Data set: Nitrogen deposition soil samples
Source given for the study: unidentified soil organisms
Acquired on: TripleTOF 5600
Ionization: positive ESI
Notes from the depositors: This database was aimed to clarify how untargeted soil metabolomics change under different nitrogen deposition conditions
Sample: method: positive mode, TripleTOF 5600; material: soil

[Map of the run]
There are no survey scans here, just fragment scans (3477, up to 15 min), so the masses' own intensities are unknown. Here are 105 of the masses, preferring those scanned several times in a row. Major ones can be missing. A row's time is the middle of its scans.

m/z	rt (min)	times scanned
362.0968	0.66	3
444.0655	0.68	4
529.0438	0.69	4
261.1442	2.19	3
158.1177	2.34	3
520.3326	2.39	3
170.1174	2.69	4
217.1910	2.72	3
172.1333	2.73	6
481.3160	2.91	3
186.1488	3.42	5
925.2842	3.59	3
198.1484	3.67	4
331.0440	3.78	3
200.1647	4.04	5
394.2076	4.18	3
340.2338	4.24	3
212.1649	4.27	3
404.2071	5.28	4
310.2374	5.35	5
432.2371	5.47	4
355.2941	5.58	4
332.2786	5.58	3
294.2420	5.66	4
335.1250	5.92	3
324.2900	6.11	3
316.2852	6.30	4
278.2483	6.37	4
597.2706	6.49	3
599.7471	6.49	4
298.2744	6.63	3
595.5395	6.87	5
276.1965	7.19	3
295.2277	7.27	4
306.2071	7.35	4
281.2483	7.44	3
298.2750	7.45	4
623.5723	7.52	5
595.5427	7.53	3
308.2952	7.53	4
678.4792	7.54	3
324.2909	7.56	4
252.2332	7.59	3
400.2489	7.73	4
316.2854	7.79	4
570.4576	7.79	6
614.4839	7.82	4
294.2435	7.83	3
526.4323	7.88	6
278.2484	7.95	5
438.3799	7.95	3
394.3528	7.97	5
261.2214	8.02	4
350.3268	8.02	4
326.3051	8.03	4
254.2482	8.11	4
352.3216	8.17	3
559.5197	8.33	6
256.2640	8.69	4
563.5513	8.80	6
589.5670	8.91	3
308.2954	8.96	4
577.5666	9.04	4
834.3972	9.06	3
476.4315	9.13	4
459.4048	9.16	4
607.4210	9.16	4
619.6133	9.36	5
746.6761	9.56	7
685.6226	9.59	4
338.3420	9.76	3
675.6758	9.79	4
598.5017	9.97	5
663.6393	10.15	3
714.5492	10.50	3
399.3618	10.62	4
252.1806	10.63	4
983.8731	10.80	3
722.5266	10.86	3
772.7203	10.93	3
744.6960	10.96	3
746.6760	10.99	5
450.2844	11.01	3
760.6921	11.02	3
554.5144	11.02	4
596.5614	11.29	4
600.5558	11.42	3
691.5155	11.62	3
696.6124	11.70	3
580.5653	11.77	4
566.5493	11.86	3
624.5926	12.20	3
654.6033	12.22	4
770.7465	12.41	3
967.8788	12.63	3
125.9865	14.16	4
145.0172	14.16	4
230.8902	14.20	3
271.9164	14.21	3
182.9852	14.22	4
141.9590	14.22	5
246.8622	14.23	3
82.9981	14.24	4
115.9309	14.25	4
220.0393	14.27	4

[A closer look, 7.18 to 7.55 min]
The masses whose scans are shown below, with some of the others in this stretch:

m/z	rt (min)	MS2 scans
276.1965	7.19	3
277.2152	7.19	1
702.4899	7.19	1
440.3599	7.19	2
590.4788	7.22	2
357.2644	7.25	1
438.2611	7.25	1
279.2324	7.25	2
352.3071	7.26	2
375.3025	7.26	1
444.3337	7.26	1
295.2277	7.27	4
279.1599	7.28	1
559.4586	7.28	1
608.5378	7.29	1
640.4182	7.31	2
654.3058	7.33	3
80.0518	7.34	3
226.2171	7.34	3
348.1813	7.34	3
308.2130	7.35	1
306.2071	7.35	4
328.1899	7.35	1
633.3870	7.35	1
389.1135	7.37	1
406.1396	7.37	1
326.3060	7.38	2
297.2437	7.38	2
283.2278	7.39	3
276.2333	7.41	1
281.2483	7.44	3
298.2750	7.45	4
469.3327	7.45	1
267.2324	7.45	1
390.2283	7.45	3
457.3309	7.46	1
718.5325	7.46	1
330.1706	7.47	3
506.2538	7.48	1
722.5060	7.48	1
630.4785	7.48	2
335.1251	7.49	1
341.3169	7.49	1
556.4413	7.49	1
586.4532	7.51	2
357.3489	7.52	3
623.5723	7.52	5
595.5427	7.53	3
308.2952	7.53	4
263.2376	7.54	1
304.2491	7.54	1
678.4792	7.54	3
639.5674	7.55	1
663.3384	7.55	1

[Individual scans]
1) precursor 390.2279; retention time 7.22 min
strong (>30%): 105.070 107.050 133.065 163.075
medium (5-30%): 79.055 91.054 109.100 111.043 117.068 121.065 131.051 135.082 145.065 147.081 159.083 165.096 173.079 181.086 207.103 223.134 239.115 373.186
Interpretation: Assigned product ions: 181.086 C10H13O3+, 163.075 C10H11O2+, 147.081 C10H11O+, 133.065 C9H9O+, 107.050 C7H7O+, 105.070 C8H9+. Composition C22H32NO5+; not identified further.

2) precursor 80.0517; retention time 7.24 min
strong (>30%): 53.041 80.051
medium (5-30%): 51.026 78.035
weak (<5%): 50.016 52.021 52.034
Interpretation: Composition C5H6N+; not identified further.

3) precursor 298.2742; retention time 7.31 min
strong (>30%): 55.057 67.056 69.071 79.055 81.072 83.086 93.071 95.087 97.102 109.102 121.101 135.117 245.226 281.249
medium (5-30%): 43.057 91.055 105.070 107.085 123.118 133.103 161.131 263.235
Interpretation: Composition C18H36NO2+; not identified further. Possibly formed in the source.

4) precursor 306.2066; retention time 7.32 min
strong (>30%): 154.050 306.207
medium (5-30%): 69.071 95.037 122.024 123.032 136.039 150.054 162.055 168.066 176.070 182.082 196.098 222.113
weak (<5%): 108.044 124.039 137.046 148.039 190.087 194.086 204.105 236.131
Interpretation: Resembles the [M+H]+ spectrum of 2-hydroxy-6,6a,8,10-tetramethyl-6,7,8,9,10,10a-hexahydroisochromeno[4,3-c]pyridin-1-one (CC1CC(C)C2c3c(ccn(O)c3=O)OC(C)C2(C)C1, m/z 278.1751); the precursor differs by +C2H4. Ion C18H28NO3+, neutral C18H27NO3. The scaffold is a hypothesis.

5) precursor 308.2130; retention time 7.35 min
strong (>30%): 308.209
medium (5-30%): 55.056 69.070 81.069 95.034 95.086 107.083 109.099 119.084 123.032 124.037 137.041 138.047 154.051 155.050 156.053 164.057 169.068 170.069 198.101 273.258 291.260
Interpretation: Ion formula probably C18H28NO3+. What was isolated is the M+2 isotope of that ion.

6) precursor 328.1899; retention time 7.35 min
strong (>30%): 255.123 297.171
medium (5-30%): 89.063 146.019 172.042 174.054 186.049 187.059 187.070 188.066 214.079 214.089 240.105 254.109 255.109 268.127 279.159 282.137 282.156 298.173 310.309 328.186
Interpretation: Comes out with scan 4, and the two masses fit one molecule, C18H27NO3, as [M+H]+ there and [M+Na]+ here. That would make the ion C18H27NNaO3+.

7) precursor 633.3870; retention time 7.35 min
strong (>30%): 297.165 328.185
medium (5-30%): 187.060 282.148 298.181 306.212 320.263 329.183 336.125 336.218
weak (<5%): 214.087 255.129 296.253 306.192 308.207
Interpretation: Comes out with scan 4, and the two masses fit one molecule, C18H27NO3, as [M+H]+ there and [2M+Na]+ here. That would make the ion C36H54N2NaO6+.

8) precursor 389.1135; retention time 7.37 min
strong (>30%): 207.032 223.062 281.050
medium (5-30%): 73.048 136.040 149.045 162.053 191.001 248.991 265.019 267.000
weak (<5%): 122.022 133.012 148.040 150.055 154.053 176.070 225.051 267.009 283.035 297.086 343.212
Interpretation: Likely siloxane background ion.

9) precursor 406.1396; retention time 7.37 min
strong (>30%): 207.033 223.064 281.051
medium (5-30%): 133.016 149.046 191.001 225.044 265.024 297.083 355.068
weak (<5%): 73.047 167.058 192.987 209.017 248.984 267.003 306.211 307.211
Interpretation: Likely siloxane background ion.

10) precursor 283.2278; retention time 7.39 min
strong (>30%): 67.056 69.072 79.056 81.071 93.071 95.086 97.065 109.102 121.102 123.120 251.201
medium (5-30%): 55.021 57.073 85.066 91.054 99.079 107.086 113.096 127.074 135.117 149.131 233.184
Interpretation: Composition C17H31O3+; not identified further.

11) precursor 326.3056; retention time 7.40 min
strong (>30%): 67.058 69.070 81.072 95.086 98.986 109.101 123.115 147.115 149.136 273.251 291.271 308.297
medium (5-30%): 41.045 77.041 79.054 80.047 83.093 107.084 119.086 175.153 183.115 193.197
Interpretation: Likely formula C20H39NO2 ([M+H]+, ion C20H40NO2+). Some main peaks are unassigned, so the spectrum may be mixed.

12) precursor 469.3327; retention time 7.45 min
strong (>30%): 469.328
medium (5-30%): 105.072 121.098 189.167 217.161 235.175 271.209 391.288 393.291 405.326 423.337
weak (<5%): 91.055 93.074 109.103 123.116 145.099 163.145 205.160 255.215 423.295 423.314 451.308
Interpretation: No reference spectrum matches. No formula scored well. Losses from the precursor: C6H6 to 391.288. Fragments with one fitting formula: 91.055 C7H7+.

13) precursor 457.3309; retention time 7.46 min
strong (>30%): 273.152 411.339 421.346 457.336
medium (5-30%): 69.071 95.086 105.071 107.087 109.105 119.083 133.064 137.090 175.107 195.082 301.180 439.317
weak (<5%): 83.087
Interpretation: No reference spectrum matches. No formula scored well. Fragments with one fitting formula: 107.087 C8H11+, 95.086 C7H11+, 69.071 C5H9+.

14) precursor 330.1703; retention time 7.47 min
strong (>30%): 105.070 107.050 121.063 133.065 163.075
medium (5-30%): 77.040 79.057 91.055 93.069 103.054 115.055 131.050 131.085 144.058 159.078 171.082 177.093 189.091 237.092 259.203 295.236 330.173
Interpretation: [M+NH4]+ of C19H20O4; a weak lead is c1cc(OCC2CO2)ccc1Cc1ccc(OCC2CO2)cc1 or something close to it. Likely class: Benzene and substituted derivatives.
Possible structures for C19H20O4 [M+NH4]+ (probability):
  c1cc(OCC2CO2)ccc1Cc1ccc(OCC2CO2)cc1: 0.30
  c1ccc(OCC2CO2)c(Cc2ccccc2OCC2CO2)c1: 0.12
  c1ccc(OCC2CO2)c(Cc2ccc(OCC3CO3)cc2)c1: 0.07
  other: 0.51

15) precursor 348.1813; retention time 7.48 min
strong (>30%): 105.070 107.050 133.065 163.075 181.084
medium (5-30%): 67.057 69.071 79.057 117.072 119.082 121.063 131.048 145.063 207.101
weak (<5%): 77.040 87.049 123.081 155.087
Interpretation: Likely formula C19H22O5 ([M+NH4]+, ion C19H26NO5+).
Possible structures for C19H22O5 [M+NH4]+ (probability):
  OCC(O)COc1ccc(Cc2ccc(OCC3CO3)cc2)cc1: 0.10
  other: 0.90

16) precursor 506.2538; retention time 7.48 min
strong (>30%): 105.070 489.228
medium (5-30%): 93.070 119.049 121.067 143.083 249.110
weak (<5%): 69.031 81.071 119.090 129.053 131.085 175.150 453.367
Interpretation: Fragments: 489.228 C30H33O6+, 119.049 C8H7O+, 105.070 C8H9+. Likely formula C30H32O6 ([M+NH4]+, ion C30H36NO6+).
Possible structures for C30H32O6 [M+NH4]+ (probability):
  Cc1ccc(C2OCC(C3OC(c4ccc(C)cc4)OC4COC(c5ccc(C)cc5)OC43)O2)cc1: 0.11
  other: 0.89

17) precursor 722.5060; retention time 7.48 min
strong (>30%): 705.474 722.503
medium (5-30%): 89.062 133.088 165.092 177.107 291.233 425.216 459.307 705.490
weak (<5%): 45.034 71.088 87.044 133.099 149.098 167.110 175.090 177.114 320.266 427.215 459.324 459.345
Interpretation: Tentatively CCCCCCCCCc1ccc(OCCOCCOCCOCCOCCOCCOCCOCCOCCOCCOCCO)cc1 (C37H68O12, [M+NH4]+). This scan alone may not settle the call.
Possible structures for C37H68O12 [M+NH4]+ (probability):
  CCCCCCCCCc1ccc(OCCOCCOCCOCCOCCOCCOCCOCCOCCOCCOCCO)cc1: 0.57
  other: 0.43

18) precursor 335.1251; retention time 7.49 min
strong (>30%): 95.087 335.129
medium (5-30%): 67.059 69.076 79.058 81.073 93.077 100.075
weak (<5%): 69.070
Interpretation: Ion formula probably C19H20NaO4+.

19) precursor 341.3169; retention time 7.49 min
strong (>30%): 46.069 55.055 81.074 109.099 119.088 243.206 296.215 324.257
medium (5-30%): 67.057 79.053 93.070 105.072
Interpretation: Ion formula probably C20H41N2O2+. This scan alone may not settle the call.

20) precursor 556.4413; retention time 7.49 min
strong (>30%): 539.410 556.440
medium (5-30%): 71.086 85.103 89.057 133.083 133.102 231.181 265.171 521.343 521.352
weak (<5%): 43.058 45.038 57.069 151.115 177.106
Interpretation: Ion formula probably C28H62NO9+. This scan alone may not settle the call.

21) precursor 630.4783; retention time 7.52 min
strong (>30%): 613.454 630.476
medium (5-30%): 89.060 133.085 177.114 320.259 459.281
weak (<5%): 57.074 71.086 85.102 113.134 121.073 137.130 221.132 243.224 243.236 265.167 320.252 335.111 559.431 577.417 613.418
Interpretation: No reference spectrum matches. No formula scored well. Losses from the precursor: NH3 to 613.454. Fragments with one fitting formula: 113.134 C8H17+, 89.060 C4H9O2+, 85.102 C6H13+, 71.086 C5H11+. Commonly read as 89.060 (polyethylene glycol unit), though other structures fit.

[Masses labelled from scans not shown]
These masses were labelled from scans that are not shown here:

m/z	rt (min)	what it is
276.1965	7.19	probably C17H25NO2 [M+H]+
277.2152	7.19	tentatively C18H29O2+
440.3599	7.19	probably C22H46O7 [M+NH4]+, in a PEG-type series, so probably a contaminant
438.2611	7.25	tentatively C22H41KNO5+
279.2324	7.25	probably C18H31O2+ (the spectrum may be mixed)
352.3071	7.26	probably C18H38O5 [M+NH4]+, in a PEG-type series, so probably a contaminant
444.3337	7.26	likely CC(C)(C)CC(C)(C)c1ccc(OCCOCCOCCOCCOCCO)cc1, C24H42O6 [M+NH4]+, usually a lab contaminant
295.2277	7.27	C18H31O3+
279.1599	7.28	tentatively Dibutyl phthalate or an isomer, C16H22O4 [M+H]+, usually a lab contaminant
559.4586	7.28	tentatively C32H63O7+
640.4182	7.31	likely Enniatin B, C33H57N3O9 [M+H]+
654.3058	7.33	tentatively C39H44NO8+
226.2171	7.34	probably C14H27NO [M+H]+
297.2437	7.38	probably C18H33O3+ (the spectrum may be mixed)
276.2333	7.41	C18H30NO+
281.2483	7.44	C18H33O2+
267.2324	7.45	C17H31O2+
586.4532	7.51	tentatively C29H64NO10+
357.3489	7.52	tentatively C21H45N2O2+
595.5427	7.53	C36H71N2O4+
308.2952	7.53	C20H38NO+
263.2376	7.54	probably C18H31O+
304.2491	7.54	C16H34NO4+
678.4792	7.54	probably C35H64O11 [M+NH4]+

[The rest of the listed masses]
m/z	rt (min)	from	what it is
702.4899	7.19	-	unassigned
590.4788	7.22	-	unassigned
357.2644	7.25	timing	probably [M+Na]+ of the molecule that gives 352.3071 (C18H38O5), in a PEG-type series, so probably a contaminant
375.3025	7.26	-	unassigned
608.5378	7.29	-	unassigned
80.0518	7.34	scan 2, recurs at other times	probably C5H6N+ (perhaps background, or a peak's tail)
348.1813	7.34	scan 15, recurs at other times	probably C19H22O5 [M+NH4]+ (perhaps background, or a peak's tail)
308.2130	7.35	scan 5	perhaps an isotope peak of C18H28NO3+
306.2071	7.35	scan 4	probably C18H27NO3 [M+H]+
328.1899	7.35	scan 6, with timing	probably [M+Na]+ of the molecule that gives 306.2071 (C18H27NO3)
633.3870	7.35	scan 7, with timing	probably [2M+Na]+ of the molecule that gives 306.2071 (C18H27NO3)
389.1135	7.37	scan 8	probably a siloxane background ion
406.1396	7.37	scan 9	probably a siloxane background ion
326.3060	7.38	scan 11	probably C20H39NO2 [M+H]+ (the spectrum may be mixed)
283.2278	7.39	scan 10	C17H31O3+
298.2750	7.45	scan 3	C18H36NO2+
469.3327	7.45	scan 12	unassigned
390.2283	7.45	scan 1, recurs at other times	C22H32NO5+ (perhaps background, or a peak's tail)
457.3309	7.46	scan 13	unassigned
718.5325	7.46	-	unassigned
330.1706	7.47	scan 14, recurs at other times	tentatively c1cc(OCC2CO2)ccc1Cc1ccc(OCC2CO2)cc1 or an isomer, C19H20O4 [M+NH4]+, usually a lab contaminant (perhaps background, or a peak's tail)
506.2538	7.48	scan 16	probably C30H32O6 [M+NH4]+
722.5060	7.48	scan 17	tentatively CCCCCCCCCc1ccc(OCCOCCOCCOCCOCCOCCOCCOCCOCCOCCOCCO)cc1, C37H68O12 [M+NH4]+, usually a lab contaminant
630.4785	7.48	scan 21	unassigned
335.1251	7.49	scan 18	tentatively C19H20NaO4+
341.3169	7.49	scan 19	tentatively C20H41N2O2+
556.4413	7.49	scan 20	tentatively C28H62NO9+, in a PEG-type series, so probably a contaminant
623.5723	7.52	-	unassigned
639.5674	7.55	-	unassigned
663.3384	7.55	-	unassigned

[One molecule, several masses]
- At 7.26 min, 2 masses probably come from one molecule, C18H38O5, in a PEG-type series, so probably a contaminant: 352.3071 [M+NH4]+ and 357.2644 [M+Na]+.
- At 7.35 min, 3 masses probably come from one molecule, C18H27NO3: 306.2071 [M+H]+, 328.1899 [M+Na]+ and 633.3870 [2M+Na]+.